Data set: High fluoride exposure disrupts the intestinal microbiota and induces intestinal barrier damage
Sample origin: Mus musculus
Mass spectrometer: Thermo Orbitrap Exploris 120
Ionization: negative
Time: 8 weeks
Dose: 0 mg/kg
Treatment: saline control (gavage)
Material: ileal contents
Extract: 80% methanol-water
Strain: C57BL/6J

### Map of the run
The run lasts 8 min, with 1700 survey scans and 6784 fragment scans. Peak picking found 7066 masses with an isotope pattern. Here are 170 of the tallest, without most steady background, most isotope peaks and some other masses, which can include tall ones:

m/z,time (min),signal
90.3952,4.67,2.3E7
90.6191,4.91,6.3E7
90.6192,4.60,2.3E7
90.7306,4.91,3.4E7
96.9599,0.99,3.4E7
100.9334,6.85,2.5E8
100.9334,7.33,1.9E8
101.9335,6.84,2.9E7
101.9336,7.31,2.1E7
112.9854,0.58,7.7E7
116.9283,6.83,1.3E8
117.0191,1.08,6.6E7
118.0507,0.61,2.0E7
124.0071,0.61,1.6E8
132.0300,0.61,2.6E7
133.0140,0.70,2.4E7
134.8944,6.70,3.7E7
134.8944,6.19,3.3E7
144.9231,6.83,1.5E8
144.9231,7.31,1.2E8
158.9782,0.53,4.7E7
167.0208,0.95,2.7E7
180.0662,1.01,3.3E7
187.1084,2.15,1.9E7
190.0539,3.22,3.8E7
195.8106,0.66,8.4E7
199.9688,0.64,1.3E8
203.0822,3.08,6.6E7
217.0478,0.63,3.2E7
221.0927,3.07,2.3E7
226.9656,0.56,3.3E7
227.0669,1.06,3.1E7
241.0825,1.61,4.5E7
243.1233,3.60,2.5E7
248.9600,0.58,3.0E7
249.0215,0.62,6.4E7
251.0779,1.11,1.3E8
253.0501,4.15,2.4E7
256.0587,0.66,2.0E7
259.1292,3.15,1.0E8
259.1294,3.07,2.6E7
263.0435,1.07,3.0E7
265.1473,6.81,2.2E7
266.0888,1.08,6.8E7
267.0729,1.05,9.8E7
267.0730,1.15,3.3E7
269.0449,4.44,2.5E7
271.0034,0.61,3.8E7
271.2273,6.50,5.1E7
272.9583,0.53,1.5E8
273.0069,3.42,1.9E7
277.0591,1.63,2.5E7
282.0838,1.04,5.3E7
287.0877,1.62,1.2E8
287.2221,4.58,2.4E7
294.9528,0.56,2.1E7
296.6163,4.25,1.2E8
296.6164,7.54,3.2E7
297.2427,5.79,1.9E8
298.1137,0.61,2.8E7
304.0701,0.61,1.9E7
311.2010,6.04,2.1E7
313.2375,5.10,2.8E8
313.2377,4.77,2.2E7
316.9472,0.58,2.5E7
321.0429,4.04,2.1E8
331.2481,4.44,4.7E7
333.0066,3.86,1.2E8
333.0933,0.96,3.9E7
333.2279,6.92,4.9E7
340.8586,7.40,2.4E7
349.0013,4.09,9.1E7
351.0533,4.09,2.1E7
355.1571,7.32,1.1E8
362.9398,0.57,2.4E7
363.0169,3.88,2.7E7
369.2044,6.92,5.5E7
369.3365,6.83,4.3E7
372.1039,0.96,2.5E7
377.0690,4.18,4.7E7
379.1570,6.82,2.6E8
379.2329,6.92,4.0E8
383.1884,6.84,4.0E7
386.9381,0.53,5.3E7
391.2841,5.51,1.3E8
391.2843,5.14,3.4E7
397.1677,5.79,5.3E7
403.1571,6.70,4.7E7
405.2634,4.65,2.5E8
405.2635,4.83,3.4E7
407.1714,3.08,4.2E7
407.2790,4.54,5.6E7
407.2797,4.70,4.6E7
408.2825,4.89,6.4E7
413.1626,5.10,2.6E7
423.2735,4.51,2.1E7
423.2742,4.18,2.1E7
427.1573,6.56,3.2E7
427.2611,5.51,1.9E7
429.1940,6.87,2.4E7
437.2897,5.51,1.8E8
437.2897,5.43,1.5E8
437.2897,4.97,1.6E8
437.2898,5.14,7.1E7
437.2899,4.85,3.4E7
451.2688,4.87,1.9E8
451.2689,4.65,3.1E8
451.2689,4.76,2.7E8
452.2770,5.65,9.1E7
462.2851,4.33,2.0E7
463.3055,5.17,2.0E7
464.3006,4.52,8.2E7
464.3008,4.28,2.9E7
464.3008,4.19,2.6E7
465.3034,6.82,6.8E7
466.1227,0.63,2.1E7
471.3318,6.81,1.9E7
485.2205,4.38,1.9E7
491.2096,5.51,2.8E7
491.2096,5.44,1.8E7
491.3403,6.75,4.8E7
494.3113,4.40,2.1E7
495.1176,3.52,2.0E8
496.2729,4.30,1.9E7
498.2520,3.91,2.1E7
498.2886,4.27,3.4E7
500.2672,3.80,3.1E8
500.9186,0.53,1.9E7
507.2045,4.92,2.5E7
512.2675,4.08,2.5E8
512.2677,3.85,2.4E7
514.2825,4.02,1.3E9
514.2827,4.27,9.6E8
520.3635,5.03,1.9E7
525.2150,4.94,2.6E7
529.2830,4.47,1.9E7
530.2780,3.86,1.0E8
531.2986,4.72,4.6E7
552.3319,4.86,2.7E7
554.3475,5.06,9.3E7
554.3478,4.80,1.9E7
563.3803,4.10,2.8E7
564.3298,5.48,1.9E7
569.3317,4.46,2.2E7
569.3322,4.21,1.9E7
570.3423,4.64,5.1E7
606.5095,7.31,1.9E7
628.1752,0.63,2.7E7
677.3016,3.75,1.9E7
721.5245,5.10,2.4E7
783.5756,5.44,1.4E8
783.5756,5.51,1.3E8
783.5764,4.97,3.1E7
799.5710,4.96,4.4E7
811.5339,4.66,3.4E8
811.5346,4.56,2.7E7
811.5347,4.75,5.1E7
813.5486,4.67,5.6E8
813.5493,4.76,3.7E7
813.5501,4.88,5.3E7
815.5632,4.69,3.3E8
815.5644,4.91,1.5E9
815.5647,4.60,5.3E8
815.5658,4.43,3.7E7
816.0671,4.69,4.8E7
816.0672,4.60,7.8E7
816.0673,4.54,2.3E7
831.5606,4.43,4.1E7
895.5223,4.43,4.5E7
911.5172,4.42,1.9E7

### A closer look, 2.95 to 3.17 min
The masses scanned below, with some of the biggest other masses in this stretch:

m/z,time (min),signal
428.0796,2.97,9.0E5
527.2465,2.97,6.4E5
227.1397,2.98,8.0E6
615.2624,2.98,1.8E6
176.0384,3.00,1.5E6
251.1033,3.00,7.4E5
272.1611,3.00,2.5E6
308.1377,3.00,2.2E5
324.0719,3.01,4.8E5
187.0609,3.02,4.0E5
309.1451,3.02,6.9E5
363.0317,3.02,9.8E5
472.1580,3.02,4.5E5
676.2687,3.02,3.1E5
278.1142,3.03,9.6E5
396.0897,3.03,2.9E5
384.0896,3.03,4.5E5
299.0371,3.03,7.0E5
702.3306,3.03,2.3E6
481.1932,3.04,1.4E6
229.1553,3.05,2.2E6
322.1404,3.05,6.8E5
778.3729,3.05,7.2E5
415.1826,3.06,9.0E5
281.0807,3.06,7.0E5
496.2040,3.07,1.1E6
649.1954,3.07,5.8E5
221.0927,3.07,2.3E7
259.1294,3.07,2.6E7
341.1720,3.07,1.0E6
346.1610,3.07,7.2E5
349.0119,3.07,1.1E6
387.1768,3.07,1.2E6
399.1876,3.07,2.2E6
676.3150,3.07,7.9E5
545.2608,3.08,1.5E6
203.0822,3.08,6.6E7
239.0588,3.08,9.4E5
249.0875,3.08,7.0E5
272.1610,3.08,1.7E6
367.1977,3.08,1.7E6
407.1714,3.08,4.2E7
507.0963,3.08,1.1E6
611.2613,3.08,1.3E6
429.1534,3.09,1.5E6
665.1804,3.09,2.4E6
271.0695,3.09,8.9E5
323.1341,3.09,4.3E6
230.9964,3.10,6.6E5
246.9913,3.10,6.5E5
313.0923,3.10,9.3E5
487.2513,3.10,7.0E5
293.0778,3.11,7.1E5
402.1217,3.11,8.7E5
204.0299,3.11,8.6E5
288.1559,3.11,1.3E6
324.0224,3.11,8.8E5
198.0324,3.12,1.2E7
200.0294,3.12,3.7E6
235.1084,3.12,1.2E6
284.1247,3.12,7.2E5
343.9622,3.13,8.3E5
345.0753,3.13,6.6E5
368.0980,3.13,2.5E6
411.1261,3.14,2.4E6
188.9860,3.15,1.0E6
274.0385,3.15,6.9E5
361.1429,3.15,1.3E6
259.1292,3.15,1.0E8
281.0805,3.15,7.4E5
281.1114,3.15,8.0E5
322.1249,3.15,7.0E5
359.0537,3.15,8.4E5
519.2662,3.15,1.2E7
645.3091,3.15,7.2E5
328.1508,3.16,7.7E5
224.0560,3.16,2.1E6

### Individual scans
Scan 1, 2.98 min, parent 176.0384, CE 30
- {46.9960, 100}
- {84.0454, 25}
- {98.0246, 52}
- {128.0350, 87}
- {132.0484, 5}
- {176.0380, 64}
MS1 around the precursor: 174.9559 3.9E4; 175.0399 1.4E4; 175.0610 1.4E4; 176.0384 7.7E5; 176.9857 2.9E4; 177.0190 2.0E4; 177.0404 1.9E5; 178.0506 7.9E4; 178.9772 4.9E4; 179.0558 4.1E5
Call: [M-H]-, C6H11NO3S, C(CSC)C(NC=O)C(=O)O, N-formyl-l-methionine [level 2]. Belongs to Organic acids and derivatives > Carboxylic acids and derivatives.
Peak assignments:
  46.9960 = CH3S-
  84.0454 = C4H6NO- loss of C2H4O2S
  98.0246 = C4H4NO2- loss of C2H6OS
  128.0350 = C5H6NO3- loss of CH4S
  132.0484 = C5H10NOS- loss of CO2
  176.0380 = C6H10NO3S- (precursor)

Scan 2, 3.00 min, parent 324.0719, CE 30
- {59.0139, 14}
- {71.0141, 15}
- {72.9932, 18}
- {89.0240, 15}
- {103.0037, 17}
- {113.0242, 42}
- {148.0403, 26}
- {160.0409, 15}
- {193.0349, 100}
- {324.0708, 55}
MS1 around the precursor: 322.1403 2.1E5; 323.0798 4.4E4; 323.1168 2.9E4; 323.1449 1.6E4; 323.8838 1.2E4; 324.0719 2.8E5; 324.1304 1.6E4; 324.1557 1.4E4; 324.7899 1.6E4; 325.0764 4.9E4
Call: C14H14NO8-; most likely C14H15NO8 as [M-H]-. No structure assigned. Estimated probability 0.97.
Peak assignments:
  59.0139 = C2H3O2-
  71.0141 = C3H3O2-
  72.9932 = C2HO3-
  89.0240 = C3H5O3-
  103.0037 = C3H3O4-
  113.0242 = C5H5O3-
  148.0403 = C8H6NO2-
  160.0409 = C9H6NO2-
  193.0349 = C6H9O7-
  324.0708 = C14H14NO8- (precursor)

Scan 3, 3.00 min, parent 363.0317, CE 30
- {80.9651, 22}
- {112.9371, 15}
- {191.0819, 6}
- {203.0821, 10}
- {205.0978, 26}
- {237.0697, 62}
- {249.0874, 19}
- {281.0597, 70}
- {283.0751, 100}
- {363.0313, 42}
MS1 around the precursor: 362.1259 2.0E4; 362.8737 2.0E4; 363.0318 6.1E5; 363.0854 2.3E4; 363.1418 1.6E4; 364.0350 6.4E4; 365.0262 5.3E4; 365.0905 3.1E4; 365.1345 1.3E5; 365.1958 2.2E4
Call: Level 4: C12H16N2O7S2 | [M-H]-.
Peak assignments:
  80.9651 = HO3S-
  112.9371 = HO3S2-
  191.0819 = C10H11N2O2-
  203.0821 = C11H11N2O2-
  205.0978 = C11H13N2O2-
  237.0697 = C11H13N2O2S-
  249.0874 = C12H13N2O4-
  281.0597 = C12H13N2O4S- loss of H2O3S
  283.0751 = C12H15N2O4S- loss of SO3
  363.0313 = C12H15N2O7S2- (precursor)

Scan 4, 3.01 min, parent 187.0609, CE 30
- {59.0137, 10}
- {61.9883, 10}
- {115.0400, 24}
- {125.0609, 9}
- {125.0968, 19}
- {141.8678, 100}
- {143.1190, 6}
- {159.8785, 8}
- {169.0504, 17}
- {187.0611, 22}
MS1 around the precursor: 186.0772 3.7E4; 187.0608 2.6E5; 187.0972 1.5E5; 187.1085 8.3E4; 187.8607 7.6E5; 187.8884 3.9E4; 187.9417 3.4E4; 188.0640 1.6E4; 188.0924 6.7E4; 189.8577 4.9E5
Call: The ion is C8H11O5-. Much of the strong signal is not assigned to this ion. The spectrum may be mixed.

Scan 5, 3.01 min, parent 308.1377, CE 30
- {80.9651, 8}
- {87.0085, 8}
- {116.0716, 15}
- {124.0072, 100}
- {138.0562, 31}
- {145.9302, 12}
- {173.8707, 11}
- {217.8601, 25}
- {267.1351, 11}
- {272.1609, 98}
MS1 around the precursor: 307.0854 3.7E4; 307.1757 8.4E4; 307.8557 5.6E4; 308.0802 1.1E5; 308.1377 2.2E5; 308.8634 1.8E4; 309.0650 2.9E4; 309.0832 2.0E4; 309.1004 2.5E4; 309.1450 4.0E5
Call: The ion is C12H23ClN3O4-. This ion alone may not settle the call. Estimated probability 0.93.
Peak assignments:
  87.0085 = C3H3O3-
  116.0716 = C5H10NO2-
  138.0562 = C7H8NO2-
  272.1609 = C12H22N3O4- loss of HCl

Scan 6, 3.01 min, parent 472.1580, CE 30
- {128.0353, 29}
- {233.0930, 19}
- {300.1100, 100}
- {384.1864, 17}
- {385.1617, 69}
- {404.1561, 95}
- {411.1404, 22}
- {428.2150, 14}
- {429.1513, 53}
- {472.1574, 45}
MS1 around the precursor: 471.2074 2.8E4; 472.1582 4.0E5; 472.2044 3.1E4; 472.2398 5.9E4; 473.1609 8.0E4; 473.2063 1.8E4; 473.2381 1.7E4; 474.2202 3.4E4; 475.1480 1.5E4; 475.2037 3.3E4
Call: C20H22N7O7-; most likely C20H23N7O7 as [M-H]-. No structure assigned. Estimated probability 0.97. Class: Carboxylic acids and derivatives.
Peak assignments:
  128.0353 = C5H6NO3-
  233.0930 = C12H13N2O3-
  300.1100 = C14H14N5O3-
  385.1617 = C18H21N6O4- loss of C2HNO3
  404.1561 = C18H22N5O6- loss of C2N2O
  411.1404 = C19H19N6O5- loss of CH3NO2
  429.1513 = C19H21N6O6- loss of HNCO
  472.1574 = C20H22N7O7- (precursor)
Structure candidates for C20H23N7O7 [M-H]-, most likely first:
  14% N=c1nc(O)c2c([nH]1)N=CC(CNc1ccc(C(=O)NC(CCC(=O)O)C(=O)O)cc1)N2CO
  7% CN1C(=O)c2nc(N)nc(=O)n2CC1CNc1ccc(C(=O)NC(CCC(=O)O)C(=O)O)cc1
  4% Nc1nc(O)c2c(n1)NC(CNc1ccc(C(=O)NC(CCC(=O)O)C(=O)O)cc1)CN2C=O
  75% not listed

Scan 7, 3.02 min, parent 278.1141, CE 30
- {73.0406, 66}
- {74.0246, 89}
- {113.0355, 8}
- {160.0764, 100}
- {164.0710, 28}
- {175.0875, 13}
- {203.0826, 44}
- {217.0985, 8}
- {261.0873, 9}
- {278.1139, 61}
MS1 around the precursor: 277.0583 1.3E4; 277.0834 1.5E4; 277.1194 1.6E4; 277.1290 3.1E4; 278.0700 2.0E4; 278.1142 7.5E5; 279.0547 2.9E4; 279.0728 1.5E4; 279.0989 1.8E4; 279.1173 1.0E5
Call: The ion is C13H16N3O4-. Estimated probability 1.00. Class: Carboxylic acids and derivatives.
Peak assignments:
  73.0406 = C2H5N2O-
  74.0246 = C2H4NO2-
  113.0355 = C4H5N2O2-
  160.0764 = C10H10NO-
  164.0710 = C9H10NO2-
  175.0875 = C10H11N2O-
  203.0826 = C11H11N2O2- loss of C2H5NO2
  217.0985 = C12H13N2O2- loss of CH3NO2
  261.0873 = C13H13N2O4- loss of NH3
  278.1139 = C13H16N3O4- (precursor)

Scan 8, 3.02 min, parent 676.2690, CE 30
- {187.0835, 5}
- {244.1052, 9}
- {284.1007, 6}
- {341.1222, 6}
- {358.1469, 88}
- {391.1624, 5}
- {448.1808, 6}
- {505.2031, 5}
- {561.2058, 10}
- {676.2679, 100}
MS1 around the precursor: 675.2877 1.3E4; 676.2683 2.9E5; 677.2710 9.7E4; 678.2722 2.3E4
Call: Formula C31H38F3N7O7 ([M-H]-), rings plus double bonds: 15. No structure assigned.
Peak assignments:
  448.1808 = C18H25F3N5O5-
  676.2679 = C31H37F3N7O7- (precursor)

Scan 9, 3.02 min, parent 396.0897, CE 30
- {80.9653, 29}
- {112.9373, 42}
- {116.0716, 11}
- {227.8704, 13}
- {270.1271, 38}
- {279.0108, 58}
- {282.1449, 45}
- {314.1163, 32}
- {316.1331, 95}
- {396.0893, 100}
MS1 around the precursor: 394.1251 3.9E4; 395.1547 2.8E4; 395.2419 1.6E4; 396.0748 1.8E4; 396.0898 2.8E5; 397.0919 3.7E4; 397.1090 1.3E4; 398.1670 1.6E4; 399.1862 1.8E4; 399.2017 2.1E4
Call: Precursor loses SO3 to 316.1331. Ranked ion formulas (unconfirmed): C13H22N3O7S2- 0.54. Top candidate: [M-H]- of C13H23N3O7S2. Assuming C13H22N3O7S2-: assigned ions: 316.1331 C13H22N3O4S-, 282.1449 C13H20N3O4-, 279.0108 C8H11N2O5S2-, 270.1271 C12H20N3O2S-, 116.0716 C5H10NO2-, 112.9373 HO3S2-, 80.9653 HO3S-. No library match.

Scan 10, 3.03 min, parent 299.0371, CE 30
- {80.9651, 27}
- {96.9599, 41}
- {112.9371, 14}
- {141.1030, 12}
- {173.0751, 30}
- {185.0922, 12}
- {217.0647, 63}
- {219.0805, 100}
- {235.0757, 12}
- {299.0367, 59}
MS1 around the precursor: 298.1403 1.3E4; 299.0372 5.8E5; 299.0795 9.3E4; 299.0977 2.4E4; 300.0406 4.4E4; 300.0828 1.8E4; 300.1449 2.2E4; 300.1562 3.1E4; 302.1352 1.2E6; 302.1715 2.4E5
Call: C8H15N2O6S2-; most likely C8H16N2O6S2 as [M-H]-. No structure assigned. Estimated probability 0.99. Class: Carboxylic acids and derivatives.
Peak assignments:
  80.9651 = HO3S-
  96.9599 = HO4S-
  112.9371 = HO3S2-
  141.1030 = C7H13N2O-
  173.0751 = C7H13N2OS-
  185.0922 = C8H13N2O3-
  217.0647 = C8H13N2O3S- loss of H2O3S
  219.0805 = C8H15N2O3S- loss of SO3
  235.0757 = C8H15N2O4S- loss of O2S
  299.0367 = C8H15N2O6S2- (precursor)
Structure candidates for C8H16N2O6S2 [M-H]-, most likely first:
  24% CC(C)C(NC(=O)C(N)CSS(=O)(=O)O)C(=O)O (in silico)
  76% not listed

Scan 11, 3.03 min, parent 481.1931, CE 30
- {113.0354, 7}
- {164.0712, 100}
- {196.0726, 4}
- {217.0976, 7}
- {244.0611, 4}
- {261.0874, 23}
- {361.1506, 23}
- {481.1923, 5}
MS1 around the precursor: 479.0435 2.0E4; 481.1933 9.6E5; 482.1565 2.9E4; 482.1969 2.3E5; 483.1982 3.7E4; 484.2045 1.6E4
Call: Ranked ion formulas (unconfirmed): C21H29N4O9- 0.65. Top candidate: [M-H]- of C21H30N4O9. Assuming C21H29N4O9-: assigned ions: 261.0874 C13H13N2O4-, 217.0976 C12H13N2O2-, 164.0712 C9H10NO2-, 113.0354 C4H5N2O2-. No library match.

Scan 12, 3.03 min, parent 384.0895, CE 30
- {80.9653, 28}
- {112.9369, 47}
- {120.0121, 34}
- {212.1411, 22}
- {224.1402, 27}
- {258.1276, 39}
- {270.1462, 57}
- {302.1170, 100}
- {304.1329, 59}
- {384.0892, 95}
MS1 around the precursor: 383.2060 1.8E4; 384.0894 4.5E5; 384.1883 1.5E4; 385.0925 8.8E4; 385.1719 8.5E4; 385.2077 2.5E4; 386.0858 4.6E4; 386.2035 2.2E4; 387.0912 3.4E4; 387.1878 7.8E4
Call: Precursor loses SO3 to 304.1329. Ranked ion formulas (unconfirmed): C12H22N3O7S2- 0.83. Top candidate: [M-H]- of C12H23N3O7S2. Assuming C12H22N3O7S2-: assigned product ions: 304.1329 C12H22N3O4S-, 302.1170 C12H20N3O4S-, 270.1462 C12H20N3O4-, 258.1276 C11H20N3O2S-, 224.1402 C11H18N3O2-, 120.0121 C3H6NO2S-, 112.9369 HO3S2-, 80.9653 HO3S-. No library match.

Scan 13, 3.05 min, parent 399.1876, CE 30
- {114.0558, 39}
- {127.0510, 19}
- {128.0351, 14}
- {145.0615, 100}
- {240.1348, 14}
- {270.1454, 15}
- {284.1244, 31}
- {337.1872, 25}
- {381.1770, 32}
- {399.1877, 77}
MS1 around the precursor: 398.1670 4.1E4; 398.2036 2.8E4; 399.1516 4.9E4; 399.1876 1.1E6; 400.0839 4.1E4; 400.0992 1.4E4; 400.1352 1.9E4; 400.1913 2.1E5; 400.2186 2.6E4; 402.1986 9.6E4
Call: C17H27N4O7-; most likely C17H28N4O7 as [M-H]-. No structure assigned. Estimated probability 1.00.
Peak assignments:
  114.0558 = C5H8NO2-
  127.0510 = C5H7N2O2-
  128.0351 = C5H6NO3-
  145.0615 = C5H9N2O3-
  240.1348 = C11H18N3O3-
  270.1454 = C12H20N3O4-
  284.1244 = C12H18N3O5-
  337.1872 = C16H25N4O4- loss of CH2O3
  381.1770 = C17H25N4O6- loss of H2O
  399.1877 = C17H27N4O7- (precursor)

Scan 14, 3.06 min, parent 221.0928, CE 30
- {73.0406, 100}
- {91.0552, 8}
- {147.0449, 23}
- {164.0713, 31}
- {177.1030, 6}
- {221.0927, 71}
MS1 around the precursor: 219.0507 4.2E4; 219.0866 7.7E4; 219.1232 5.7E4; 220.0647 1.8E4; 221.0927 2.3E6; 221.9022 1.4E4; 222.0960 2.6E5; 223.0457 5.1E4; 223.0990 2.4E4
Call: The ion is C11H13N2O3-. Estimated probability 1.00. Class: Carboxylic acids and derivatives.
Peak assignments:
  73.0406 = C2H5N2O-
  91.0552 = C7H7-
  147.0449 = C9H7O2- loss of C2H6N2O
  164.0713 = C9H10NO2- loss of C2H3NO
  177.1030 = C10H13N2O- loss of CO2
  221.0927 = C11H13N2O3- (precursor)

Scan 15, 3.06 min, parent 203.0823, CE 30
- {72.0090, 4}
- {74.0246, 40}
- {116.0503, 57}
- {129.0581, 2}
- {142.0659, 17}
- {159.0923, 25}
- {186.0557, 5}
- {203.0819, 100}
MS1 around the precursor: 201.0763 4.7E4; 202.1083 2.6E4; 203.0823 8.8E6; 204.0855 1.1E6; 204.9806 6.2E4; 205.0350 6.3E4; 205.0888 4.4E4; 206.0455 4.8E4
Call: [M-H]- of Tryptophan (C11H12N2O2); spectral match. NC(Cc1c[nH]c2ccccc12)C(=O)O Isomers are not excluded. Compound class: Indoles and derivatives.
Peak assignments:
  72.0090 = C2H2NO2-
  74.0246 = C2H4NO2- glycinate
  116.0503 = C8H6N- from *c1c[nH]c2ccccc12
  142.0659 = C10H8N- loss of CH3NO2
  159.0923 = C10H11N2- loss of CO2
  186.0557 = C11H8NO2- loss of NH3
  203.0819 = C11H11N2O2- (precursor)

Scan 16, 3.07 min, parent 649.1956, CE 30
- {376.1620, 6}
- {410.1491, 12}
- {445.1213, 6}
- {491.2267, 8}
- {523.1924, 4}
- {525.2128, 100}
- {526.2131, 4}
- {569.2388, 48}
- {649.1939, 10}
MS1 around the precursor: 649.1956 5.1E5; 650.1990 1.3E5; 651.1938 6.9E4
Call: Precursor loses SO3 to 569.2388. Ranked ion formulas (unconfirmed): C22H42N4O12PS2- 0.31. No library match.

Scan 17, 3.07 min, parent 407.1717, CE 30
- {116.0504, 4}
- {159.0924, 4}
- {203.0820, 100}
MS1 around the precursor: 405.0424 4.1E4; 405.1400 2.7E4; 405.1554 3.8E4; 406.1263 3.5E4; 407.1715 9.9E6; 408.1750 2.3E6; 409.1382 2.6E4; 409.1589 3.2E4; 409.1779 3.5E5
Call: Comes out with scan 15, and together they fit one molecule, C11H12N2O2, as [M-H]- there and [2M-H]- here. So this ion is probably C22H23N4O4-.
Peak assignments:
  116.0504 = C8H6N-
  159.0924 = C10H11N2-
  203.0820 = C11H11N2O2-

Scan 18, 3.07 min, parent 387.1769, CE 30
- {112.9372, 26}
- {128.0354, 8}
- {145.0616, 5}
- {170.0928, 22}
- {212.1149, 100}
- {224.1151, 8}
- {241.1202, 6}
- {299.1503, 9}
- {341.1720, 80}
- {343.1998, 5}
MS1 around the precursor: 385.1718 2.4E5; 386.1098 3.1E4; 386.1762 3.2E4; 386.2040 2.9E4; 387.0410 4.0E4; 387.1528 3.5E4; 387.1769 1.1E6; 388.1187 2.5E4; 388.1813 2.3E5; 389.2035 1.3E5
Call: Precursor loses CH2O2 to 341.1720. No confident formula. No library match.

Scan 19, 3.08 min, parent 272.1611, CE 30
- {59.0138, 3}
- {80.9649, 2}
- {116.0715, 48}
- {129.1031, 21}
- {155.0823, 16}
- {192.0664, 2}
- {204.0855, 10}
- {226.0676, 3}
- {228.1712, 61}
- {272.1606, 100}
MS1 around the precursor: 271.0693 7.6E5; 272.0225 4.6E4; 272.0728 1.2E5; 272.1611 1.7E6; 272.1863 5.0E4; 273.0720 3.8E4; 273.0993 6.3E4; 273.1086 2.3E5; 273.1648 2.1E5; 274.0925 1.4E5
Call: The ion is C12H22N3O4-. Estimated probability 1.00.
Peak assignments:
  59.0138 = C2H3O2-
  116.0715 = C5H10NO2-
  129.1031 = C6H13N2O-
  155.0823 = C7H11N2O2-
  228.1712 = C11H22N3O2- loss of CO2
  272.1606 = C12H22N3O4- (precursor)

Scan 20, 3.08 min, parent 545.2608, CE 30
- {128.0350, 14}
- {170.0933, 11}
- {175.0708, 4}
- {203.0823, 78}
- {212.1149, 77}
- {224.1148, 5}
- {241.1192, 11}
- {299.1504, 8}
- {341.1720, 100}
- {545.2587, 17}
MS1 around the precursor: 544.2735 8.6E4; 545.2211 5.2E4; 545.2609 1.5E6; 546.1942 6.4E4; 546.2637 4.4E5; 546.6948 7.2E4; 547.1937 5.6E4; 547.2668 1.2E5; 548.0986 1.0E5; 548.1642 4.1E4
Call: No confident formula. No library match.

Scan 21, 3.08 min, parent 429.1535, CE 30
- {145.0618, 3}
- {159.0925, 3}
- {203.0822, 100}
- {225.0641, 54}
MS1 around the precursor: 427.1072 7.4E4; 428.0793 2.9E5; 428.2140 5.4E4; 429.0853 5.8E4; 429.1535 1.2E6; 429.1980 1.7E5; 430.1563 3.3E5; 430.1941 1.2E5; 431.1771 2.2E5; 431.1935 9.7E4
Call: Appears at about the same time as scan 15, and together they fit one molecule, C11H12N2O2, as [M-H]- there and [2M+Na-2H]- here. That would make the ion C22H22N4NaO4-.
Peak assignments:
  203.0822 = C11H11N2O2-
  225.0641 = C11H10N2NaO2-

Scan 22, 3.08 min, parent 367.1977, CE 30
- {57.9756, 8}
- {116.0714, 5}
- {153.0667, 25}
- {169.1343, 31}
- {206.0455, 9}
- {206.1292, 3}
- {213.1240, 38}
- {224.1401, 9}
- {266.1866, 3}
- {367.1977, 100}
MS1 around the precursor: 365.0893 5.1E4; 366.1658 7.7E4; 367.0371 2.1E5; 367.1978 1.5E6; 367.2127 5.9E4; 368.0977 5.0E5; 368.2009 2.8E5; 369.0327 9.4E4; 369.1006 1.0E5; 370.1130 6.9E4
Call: Best ion formula, uncertain: C17H27N4O5-. Estimated probability 0.59.
Peak assignments:
  116.0714 = C5H10NO2-
  153.0667 = C7H9N2O2-
  169.1343 = C9H17N2O-
  206.0455 = C10H8NO4-
  206.1292 = C11H16N3O-
  213.1240 = C10H17N2O3-
  224.1401 = C11H18N3O2-
  266.1866 = C14H24N3O2-
  367.1977 = C17H27N4O5- (precursor)
Structure candidates for C17H28N4O5 [M-H]-, most likely first:
  5% CCCC(NC(=O)C1CCCN1C(=O)C1CCCN1C(=O)CN)C(=O)O (in silico)
  5% CC(C)C(NC(=O)C1CCCN1C(=O)CNC(=O)C1CCCN1)C(=O)O (in silico)
  3% CC(C)C(NC(=O)C1CCCN1C(=O)C1CCCN1C(=O)CN)C(=O)O (in silico)
  87% not listed

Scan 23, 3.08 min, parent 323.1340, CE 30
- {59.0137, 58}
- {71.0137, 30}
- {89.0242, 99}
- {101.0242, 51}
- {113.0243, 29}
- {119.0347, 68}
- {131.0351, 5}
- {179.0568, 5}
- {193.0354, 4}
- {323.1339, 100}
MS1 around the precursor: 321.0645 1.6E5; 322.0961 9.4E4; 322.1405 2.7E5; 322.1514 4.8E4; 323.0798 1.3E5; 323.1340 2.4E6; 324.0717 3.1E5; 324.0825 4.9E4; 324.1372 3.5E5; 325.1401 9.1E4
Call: The ion is C13H23O9-. Estimated probability 0.94.
Peak assignments:
  59.0137 = C2H3O2-
  71.0137 = C3H3O2-
  89.0242 = C3H5O3-
  101.0242 = C4H5O3-
  113.0243 = C5H5O3-
  119.0347 = C4H7O4-
  131.0351 = C5H7O4-
  193.0354 = C6H9O7-
  323.1339 = C13H23O9- (precursor)

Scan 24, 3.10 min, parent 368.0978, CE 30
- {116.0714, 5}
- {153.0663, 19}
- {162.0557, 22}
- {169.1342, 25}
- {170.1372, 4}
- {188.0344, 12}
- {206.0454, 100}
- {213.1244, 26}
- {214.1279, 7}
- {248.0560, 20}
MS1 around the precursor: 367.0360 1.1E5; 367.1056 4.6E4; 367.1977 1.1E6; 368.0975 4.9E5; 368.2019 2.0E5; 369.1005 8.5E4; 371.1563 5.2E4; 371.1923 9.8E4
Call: Precursor loses C6H10O5 to 206.0454, C6H12O6 to 188.0344. No confident formula. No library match.

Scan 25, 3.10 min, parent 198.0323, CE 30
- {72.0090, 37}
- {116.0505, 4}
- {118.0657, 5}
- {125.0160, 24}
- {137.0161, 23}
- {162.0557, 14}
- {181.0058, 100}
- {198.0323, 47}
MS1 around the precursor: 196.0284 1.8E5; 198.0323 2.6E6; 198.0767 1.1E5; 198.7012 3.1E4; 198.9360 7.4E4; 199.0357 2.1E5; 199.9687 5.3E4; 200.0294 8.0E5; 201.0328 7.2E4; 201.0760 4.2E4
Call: The ion is C9H9ClNO2-. Estimated probability 1.00. Class: Carboxylic acids and derivatives.
Peak assignments:
  72.0090 = C2H2NO2-
  118.0657 = C8H8N- loss of CHClO2
  125.0160 = C7H6Cl- loss of C2H3NO2
  137.0161 = C8H6Cl- loss of CH3NO2
  162.0557 = C9H8NO2- loss of HCl
  181.0058 = C9H6ClO2- loss of NH3
  198.0323 = C9H9ClNO2- (precursor)

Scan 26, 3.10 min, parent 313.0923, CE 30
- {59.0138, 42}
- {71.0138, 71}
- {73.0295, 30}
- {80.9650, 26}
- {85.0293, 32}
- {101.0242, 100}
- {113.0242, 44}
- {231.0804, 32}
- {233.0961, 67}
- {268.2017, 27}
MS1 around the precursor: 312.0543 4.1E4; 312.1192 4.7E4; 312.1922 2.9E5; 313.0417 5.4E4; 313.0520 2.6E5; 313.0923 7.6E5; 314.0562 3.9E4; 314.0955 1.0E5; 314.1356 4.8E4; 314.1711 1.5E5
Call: C14H17O8-; most likely C14H18O8 as [M-H]-. No structure assigned. Estimated probability 0.79.
Peak assignments:
  59.0138 = C2H3O2-
  71.0138 = C3H3O2-
  73.0295 = C3H5O2-
  85.0293 = C4H5O2-
  101.0242 = C4H5O3-
  113.0242 = C5H5O3-
Structure candidates, most likely first:
  48% Mandelic acid O-Glucopyranoside, O=C(O)C(OC1OC(CO)C(O)C(O)C1O)c1ccccc1 as [M-H]-
  4% O=C(O)Cc1ccc(OC2OC(CO)C(O)C(O)C2O)cc1 as [M-H]-
  3% OCC1OC2OC(c3ccccc3)OC2C(O)C1O as [M+HCOO]-
  45% not listed

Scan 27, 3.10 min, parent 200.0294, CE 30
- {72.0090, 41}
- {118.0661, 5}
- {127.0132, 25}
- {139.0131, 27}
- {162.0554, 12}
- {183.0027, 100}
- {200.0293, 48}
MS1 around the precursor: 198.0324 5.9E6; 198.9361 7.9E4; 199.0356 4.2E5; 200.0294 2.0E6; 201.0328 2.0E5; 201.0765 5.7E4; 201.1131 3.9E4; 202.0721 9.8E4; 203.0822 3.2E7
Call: The ion is C9H9ClNO2-. The selected precursor is its M+2 isotope peak.

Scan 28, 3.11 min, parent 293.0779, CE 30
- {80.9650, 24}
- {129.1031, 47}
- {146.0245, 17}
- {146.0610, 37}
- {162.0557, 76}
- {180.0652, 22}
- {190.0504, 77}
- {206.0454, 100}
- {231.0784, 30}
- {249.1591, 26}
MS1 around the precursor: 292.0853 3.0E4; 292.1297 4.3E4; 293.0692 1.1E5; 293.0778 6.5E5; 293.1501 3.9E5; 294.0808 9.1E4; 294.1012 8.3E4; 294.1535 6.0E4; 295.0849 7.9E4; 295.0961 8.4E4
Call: Ranked ion formulas (unconfirmed): C13H13N2O6- 0.52. Assuming C13H13N2O6-: fragment formulas: 206.0454 C10H8NO4-, 190.0504 C10H8NO3-, 162.0557 C9H8NO2-, 146.0610 C9H8NO-. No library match.

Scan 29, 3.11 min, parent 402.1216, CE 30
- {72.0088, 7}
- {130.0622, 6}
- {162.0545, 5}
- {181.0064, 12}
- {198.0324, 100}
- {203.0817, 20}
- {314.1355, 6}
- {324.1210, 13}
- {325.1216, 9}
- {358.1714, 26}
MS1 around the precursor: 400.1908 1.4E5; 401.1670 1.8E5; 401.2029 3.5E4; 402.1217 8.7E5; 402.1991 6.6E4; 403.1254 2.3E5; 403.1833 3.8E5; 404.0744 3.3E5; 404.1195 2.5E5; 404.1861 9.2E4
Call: The ion is C20H21ClN3O4-. Estimated probability 0.97.
Peak assignments:
  72.0088 = C2H2NO2-
  130.0622 = C4H8N3O2-
  181.0064 = C9H6ClO2-
  198.0324 = C9H9ClNO2-
  203.0817 = C11H11N2O2-

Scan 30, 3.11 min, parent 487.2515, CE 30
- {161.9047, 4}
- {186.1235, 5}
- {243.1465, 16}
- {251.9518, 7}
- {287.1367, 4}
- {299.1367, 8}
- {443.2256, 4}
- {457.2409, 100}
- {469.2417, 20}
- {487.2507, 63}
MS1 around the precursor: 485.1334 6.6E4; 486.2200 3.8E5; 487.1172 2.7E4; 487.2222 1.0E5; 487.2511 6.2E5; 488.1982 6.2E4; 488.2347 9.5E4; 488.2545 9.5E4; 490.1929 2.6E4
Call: C20H35N6O8-; most likely C20H36N6O8 as [M-H]-. No structure assigned. Estimated probability 0.89.
Peak assignments:
  243.1465 = C10H19N4O3-
  443.2256 = C18H31N6O7- loss of C2H4O
  457.2409 = C19H33N6O7- loss of CH2O
  469.2417 = C20H33N6O7- loss of H2O
  487.2507 = C20H35N6O8- (precursor)

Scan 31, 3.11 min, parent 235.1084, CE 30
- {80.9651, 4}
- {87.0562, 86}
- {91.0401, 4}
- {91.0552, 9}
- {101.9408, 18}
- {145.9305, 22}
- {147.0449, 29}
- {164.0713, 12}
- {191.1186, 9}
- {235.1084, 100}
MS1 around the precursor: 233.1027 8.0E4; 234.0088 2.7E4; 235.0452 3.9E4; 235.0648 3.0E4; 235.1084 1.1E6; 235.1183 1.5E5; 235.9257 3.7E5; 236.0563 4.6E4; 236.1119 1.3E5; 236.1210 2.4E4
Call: [M-H]- of C12H16N2O3. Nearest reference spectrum Ala-phe, CC(N)C(=O)NC(Cc1ccccc1)C(=O)O; the fit is partial, so an isomer is as likely.
Peak assignments:
  87.0562 = C3H7N2O-
  91.0552 = C7H7-
  147.0449 = C9H7O2- loss of C3H8N2O
  164.0713 = C9H10NO2- loss of C3H5NO
  191.1186 = C11H15N2O- loss of CO2
  235.1084 = C12H15N2O3- (precursor)

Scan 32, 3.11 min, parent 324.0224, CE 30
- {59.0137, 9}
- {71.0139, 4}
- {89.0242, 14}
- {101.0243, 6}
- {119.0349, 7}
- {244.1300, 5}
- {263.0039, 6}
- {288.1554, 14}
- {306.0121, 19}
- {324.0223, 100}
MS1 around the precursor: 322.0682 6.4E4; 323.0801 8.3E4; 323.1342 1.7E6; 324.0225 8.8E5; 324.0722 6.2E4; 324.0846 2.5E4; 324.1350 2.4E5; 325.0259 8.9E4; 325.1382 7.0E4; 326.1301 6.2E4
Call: Best ion formula, uncertain: C11H10N5O3S2-. A better scan would help confirm this. Estimated probability 0.79.
Peak assignments:
  59.0137 = C2H3O2-
  71.0139 = C3H3O2-
  89.0242 = C3H5O3-
  101.0243 = C4H5O3-
  306.0121 = C11H8N5O2S2- loss of H2O
  324.0223 = C11H10N5O3S2- (precursor)

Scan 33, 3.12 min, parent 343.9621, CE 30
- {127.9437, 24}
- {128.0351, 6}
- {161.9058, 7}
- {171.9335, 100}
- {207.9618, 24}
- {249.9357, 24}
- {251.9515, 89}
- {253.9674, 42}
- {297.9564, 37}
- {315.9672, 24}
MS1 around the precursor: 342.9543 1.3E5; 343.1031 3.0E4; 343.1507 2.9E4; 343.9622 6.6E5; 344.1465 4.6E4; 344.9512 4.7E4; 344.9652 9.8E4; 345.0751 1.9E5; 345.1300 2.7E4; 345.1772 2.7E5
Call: Reads as inorganic or metal-containing ion. Estimated probability 0.80.

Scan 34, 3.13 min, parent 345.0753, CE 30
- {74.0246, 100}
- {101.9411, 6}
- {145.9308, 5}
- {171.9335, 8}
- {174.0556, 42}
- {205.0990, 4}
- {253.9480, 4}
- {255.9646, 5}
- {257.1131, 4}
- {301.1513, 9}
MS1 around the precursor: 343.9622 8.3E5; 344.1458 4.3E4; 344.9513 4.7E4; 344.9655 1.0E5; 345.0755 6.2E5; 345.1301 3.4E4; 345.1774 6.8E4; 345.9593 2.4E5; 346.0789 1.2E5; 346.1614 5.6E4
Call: Ranked ion formulas (unconfirmed): C13H17N2O7S- 0.79. Top candidate: [M-H]- of C13H18N2O7S. Assuming C13H17N2O7S-: peaks explained: 257.1131 C11H17N2O5-, 174.0556 C10H8NO2-, 74.0246 C2H4NO2-. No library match.

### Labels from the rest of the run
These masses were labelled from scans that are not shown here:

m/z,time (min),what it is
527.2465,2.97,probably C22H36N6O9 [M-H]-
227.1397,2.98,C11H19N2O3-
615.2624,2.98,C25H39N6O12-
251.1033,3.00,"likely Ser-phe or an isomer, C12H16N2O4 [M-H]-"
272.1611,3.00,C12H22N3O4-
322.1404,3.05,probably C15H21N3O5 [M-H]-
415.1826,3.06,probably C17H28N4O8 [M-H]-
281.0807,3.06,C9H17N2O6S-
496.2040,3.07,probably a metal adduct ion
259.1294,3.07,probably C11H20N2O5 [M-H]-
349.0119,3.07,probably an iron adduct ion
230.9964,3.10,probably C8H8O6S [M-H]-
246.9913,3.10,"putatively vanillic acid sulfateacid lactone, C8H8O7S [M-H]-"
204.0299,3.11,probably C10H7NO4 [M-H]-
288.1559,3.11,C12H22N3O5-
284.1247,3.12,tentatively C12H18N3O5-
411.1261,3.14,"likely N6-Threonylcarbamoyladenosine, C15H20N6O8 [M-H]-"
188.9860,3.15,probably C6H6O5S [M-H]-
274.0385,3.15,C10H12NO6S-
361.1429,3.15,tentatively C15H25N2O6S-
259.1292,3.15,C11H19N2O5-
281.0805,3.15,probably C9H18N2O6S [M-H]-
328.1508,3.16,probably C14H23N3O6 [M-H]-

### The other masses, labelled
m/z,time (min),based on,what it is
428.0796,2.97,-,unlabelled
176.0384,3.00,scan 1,"putatively N-formyl-l-methionine, C6H11NO3S [M-H]-"
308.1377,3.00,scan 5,probably C12H23ClN3O4-
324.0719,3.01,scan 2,probably C14H15NO8 [M-H]-
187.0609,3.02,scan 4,probably C8H11O5- (the spectrum may be mixed)
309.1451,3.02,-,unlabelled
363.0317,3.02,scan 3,probably C12H16N2O7S2 [M-H]-
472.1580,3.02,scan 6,probably C20H23N7O7 [M-H]-
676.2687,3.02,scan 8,probably C31H38F3N7O7 [M-H]-
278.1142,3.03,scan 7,C13H16N3O4-
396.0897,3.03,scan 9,unlabelled
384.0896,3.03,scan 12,unlabelled
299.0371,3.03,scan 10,probably C8H16N2O6S2 [M-H]-
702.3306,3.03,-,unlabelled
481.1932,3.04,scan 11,unlabelled
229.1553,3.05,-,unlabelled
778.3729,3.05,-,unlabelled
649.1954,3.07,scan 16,unlabelled
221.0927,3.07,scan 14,C11H13N2O3-
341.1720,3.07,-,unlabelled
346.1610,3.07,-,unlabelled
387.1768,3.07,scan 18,unlabelled
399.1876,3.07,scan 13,probably C17H28N4O7 [M-H]-
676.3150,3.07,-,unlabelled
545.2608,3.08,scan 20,unlabelled
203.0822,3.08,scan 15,"putatively Tryptophan, C11H12N2O2 [M-H]-"
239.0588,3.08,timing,probably [M+Cl]- of the molecule that gives 203.0822 (putatively Tryptophan)
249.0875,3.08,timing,probably [M+HCOO]- of the molecule that gives 203.0822 (putatively Tryptophan)
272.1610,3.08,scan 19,C12H22N3O4-
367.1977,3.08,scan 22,tentatively C17H27N4O5-
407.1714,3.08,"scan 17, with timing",probably [2M-H]- of the molecule that gives 203.0822 (putatively Tryptophan)
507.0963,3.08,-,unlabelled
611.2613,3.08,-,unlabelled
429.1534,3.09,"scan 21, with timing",probably [2M+Na-2H]- of the molecule that gives 203.0822 (putatively Tryptophan)
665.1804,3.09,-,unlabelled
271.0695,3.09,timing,probably [M-H+HCOONa]- of the molecule that gives 203.0822 (putatively Tryptophan)
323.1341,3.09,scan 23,C13H23O9-
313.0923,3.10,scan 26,probably C14H18O8 [M-H]-
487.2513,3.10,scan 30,probably C20H36N6O8 [M-H]-
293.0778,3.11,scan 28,unlabelled
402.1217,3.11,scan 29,C20H21ClN3O4-
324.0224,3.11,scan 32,tentatively C11H10N5O3S2-
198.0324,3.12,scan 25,C9H9ClNO2-
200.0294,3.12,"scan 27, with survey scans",probably an isotope peak of 198.0324
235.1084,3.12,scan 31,"tentatively Ala-phe or an isomer, C12H16N2O3 [M-H]-"
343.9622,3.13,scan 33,probably an inorganic or metal-containing ion
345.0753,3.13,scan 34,unlabelled
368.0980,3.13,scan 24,unlabelled
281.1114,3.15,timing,probably [M+Na-2H]- of the molecule that gives 259.1292 (C11H20N2O5)
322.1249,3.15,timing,probably [M+NO3]- of the molecule that gives 259.1292 (C11H20N2O5)
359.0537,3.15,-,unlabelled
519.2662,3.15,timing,probably [2M-H]- of the molecule that gives 259.1292 (C11H20N2O5)
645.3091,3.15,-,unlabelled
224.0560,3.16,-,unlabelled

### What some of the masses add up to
- At 3.08 min, 6 masses probably come from one molecule, putatively Tryptophan (C11H12N2O2): 203.0822 [M-H]-, 249.0875 [M+HCOO]-, 239.0588 [M+Cl]-, 271.0695 [M-H+HCOONa]-, 407.1714 [2M-H]- and 429.1534 [2M+Na-2H]-.
- At 3.15 min, 4 masses probably come from one molecule, C11H20N2O5: 259.1292 [M-H]-, 322.1249 [M+NO3]-, 281.1114 [M+Na-2H]- and 519.2662 [2M-H]-.